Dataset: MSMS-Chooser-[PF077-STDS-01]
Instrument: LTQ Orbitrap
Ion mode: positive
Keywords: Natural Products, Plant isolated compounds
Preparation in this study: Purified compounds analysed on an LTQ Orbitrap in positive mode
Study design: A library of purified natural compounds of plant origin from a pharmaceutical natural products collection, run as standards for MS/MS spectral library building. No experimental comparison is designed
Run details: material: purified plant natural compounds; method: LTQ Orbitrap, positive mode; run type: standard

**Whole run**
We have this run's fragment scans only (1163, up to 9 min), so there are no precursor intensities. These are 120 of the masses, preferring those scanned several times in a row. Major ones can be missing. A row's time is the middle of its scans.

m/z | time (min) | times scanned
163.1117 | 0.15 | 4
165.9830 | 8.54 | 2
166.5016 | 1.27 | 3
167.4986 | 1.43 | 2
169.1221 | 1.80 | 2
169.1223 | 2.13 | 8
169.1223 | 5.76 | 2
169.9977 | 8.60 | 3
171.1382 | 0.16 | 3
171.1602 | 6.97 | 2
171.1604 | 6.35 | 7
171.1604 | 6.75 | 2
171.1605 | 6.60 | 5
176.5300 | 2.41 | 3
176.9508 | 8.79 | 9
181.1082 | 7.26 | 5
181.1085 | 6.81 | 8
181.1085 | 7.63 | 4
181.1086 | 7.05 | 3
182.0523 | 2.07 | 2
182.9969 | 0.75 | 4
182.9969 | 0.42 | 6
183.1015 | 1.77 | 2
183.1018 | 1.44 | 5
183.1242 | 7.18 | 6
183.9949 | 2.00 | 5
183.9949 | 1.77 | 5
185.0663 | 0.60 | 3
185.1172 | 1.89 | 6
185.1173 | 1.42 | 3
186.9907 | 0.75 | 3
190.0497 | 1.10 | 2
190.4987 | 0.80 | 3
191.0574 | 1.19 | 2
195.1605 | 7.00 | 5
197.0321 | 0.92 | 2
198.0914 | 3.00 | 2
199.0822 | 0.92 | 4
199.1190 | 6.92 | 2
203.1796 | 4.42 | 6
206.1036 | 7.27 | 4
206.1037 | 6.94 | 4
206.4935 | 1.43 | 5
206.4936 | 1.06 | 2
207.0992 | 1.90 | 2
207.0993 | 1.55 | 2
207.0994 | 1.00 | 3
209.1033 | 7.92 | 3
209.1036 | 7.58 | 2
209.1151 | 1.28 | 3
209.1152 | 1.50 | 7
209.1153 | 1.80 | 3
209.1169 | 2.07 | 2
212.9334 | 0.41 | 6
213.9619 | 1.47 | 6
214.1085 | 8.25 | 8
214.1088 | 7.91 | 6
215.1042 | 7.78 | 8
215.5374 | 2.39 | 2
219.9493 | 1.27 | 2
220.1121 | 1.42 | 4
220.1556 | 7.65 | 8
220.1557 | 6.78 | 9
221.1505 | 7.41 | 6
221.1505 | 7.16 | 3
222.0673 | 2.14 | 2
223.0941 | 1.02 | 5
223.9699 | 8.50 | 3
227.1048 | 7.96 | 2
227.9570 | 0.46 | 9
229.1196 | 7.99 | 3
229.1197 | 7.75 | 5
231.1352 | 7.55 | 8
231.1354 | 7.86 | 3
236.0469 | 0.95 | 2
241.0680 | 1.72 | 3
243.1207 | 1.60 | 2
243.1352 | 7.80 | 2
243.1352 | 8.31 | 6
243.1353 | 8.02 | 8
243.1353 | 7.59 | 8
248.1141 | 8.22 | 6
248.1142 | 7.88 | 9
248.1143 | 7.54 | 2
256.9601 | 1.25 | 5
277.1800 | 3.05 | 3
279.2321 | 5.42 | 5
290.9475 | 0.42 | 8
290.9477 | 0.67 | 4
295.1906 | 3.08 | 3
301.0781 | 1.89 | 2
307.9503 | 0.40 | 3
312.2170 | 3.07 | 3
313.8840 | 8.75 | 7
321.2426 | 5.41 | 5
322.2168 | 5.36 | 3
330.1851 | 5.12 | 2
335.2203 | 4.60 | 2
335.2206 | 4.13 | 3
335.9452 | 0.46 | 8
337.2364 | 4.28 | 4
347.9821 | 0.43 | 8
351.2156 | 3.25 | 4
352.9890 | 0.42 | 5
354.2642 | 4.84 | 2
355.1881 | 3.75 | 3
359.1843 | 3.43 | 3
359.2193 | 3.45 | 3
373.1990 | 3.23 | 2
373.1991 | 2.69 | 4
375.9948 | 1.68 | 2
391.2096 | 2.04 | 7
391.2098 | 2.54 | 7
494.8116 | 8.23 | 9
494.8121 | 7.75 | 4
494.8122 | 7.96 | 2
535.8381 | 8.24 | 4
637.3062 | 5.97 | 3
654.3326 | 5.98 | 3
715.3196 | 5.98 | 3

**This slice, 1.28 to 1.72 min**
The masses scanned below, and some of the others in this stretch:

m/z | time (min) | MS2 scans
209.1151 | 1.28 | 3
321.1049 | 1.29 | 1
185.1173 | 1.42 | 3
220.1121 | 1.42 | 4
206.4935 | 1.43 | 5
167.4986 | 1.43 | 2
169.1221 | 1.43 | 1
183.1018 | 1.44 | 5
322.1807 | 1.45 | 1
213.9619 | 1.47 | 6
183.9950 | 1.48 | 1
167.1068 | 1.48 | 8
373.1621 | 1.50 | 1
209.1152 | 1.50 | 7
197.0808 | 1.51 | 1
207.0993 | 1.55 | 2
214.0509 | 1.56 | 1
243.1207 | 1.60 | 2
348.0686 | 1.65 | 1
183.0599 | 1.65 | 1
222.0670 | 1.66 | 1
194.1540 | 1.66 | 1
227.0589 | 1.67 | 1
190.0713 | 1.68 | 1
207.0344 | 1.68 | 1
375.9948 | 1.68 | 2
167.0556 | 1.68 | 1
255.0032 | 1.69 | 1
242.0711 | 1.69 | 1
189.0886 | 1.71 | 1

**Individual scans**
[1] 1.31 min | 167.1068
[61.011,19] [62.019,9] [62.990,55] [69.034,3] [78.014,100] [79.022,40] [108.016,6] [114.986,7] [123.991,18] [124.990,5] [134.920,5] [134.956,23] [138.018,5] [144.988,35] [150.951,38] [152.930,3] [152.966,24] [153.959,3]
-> C10H15O2+; most likely C10H14O2 as [M+H]+. No structure assigned. Much of the strong signal is not assigned to this ion.

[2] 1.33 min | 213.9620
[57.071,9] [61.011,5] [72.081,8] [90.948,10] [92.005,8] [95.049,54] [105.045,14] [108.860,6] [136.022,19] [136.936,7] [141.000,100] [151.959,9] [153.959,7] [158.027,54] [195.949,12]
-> No confident match or formula.

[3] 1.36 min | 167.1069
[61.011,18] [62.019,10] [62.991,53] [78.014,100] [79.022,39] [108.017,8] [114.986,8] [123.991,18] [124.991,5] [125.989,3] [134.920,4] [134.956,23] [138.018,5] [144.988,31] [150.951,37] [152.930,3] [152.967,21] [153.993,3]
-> C10H15O2+; most likely C10H14O2 as [M+H]+. No structure assigned. Much of the strong signal is not assigned to this ion.

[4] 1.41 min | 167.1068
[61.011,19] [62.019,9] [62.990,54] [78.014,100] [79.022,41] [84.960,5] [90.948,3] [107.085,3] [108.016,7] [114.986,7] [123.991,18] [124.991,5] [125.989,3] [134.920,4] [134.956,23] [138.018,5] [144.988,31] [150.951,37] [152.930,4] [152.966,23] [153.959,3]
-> C10H15O2+; most likely C10H14O2 as [M+H]+. No structure assigned. Much of the strong signal is not assigned to this ion.

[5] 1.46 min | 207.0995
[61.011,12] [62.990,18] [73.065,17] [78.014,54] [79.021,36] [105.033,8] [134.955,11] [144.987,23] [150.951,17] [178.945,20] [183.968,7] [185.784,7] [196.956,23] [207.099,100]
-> Ion formula C10H16NaO3+; adduct and structure open. Another ion of the same compound would help confirm this. Much of the strong signal is not assigned to this ion.

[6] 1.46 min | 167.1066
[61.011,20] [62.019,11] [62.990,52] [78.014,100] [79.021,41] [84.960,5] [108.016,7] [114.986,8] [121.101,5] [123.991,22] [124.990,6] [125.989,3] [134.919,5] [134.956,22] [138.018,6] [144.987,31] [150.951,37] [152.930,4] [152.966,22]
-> C10H15O2+; most likely C10H14O2 as [M+H]+. No structure assigned. Much of the strong signal is not assigned to this ion.

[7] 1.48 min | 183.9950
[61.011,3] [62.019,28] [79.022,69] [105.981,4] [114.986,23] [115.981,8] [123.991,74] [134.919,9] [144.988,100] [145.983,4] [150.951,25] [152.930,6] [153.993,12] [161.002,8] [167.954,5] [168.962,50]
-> Likely inorganic or metal-containing ion.

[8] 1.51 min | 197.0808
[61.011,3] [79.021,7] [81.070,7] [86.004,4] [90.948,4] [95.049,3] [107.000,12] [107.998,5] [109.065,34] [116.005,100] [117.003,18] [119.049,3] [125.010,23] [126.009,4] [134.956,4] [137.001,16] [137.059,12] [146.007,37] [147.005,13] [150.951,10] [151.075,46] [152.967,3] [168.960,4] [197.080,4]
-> Tentative composition C10H13O4+. Much of the strong signal is not assigned to this ion.

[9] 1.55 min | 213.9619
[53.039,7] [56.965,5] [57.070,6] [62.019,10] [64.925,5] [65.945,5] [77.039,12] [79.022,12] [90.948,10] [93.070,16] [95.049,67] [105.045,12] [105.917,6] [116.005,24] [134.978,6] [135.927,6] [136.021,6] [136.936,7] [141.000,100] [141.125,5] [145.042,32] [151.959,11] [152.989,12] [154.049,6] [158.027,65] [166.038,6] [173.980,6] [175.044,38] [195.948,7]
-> Unknown.

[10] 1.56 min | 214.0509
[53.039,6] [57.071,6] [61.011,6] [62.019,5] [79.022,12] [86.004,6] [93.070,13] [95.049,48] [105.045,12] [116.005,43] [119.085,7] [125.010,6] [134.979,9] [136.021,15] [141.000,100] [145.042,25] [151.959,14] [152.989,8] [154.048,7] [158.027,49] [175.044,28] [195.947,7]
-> No annotation.

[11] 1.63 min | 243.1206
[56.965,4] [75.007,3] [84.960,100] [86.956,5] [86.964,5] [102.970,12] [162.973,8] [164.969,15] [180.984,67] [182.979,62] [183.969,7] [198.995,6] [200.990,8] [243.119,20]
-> Likely inorganic or metal-containing ion.

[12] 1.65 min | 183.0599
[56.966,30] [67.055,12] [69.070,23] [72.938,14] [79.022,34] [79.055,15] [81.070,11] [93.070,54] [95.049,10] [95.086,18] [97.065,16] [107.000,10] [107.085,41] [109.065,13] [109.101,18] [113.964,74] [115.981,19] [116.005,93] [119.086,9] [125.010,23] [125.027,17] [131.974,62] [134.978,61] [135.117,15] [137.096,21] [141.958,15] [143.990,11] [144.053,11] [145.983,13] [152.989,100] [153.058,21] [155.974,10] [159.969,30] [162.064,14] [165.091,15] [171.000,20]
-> Low-mass fragments fit 107.085 C8H11+, 95.086 C7H11+, 93.070 C7H9+, 81.070 C6H9+, 79.055 C6H7+, 69.070 C5H9+, 67.055 C5H7+.

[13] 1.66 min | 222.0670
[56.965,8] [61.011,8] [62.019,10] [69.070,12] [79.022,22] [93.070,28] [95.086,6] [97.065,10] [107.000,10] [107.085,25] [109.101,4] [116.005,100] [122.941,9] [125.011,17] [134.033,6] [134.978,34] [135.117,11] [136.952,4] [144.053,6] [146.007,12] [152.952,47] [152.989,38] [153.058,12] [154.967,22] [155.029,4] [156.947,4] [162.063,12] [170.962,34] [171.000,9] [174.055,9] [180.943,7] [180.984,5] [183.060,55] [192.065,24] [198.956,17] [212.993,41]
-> Low-mass fragments fit 107.085 C8H11+, 95.086 C7H11+, 93.070 C7H9+, 69.070 C5H9+.

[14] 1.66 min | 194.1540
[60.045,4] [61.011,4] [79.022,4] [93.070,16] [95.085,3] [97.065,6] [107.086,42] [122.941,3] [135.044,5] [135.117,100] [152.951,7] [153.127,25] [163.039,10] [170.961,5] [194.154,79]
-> Ion formula C12H20NO+; adduct and structure open.
Assigned peaks:
194.154: C12H20NO+ precursor
153.127: C10H17O+
135.117: C10H15+
107.086: C8H11+
97.065: C6H9O+
93.070: C7H9+
60.045: C2H6NO+

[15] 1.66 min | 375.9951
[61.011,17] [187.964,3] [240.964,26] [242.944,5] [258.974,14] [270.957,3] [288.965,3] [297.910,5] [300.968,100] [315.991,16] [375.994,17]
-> Likely inorganic or metal-containing ion.

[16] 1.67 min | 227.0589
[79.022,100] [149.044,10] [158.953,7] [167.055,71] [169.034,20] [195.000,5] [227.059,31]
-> Tentative formulas, best first: C7H15O6S+ 0.42.

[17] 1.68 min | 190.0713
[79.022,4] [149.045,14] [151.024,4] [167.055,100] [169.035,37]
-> Likely siloxane background ion.

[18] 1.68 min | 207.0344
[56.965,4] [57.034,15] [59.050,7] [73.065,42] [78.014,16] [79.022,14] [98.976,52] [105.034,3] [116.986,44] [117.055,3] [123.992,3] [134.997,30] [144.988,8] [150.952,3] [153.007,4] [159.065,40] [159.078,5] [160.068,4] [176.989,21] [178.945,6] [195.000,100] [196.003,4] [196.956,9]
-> Likely metal adduct ion.

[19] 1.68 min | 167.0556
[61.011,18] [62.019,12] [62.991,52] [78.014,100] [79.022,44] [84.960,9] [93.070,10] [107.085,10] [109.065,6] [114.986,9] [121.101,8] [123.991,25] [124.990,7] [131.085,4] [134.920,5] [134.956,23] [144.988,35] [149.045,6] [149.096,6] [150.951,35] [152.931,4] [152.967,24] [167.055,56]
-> Tentative composition C6H7N4O2+. This spectrum alone may not be enough to confirm it. Much of the strong signal is not assigned to this ion.

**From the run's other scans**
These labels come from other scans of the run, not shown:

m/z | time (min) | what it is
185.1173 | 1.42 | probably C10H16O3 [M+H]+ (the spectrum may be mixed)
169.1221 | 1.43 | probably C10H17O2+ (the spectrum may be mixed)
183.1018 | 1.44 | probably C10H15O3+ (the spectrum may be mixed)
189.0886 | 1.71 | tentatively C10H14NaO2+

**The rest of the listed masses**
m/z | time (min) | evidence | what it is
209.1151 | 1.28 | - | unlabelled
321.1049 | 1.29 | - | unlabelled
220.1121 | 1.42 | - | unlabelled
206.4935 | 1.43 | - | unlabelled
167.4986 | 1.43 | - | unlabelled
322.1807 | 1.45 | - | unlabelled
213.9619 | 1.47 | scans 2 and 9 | unlabelled
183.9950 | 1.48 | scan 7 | probably an inorganic or metal-containing ion
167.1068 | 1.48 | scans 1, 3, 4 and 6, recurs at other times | probably C10H14O2 [M+H]+ (the spectrum may be mixed) (perhaps background, or a peak's tail)
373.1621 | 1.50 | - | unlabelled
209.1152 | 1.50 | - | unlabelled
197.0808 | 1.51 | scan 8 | tentatively C10H13O4+ (the spectrum may be mixed)
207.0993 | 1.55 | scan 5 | probably C10H16NaO3+ (the spectrum may be mixed)
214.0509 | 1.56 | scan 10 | unlabelled
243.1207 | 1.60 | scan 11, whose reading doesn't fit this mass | unlabelled
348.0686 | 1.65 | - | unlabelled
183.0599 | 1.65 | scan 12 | unlabelled
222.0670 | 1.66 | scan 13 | unlabelled
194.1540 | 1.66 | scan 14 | C12H20NO+
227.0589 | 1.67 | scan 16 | unlabelled
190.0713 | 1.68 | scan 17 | probably a siloxane background ion
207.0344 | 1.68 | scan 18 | probably a metal adduct ion
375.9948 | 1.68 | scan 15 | probably an inorganic or metal-containing ion
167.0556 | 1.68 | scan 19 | tentatively C6H7N4O2+ (the spectrum may be mixed)
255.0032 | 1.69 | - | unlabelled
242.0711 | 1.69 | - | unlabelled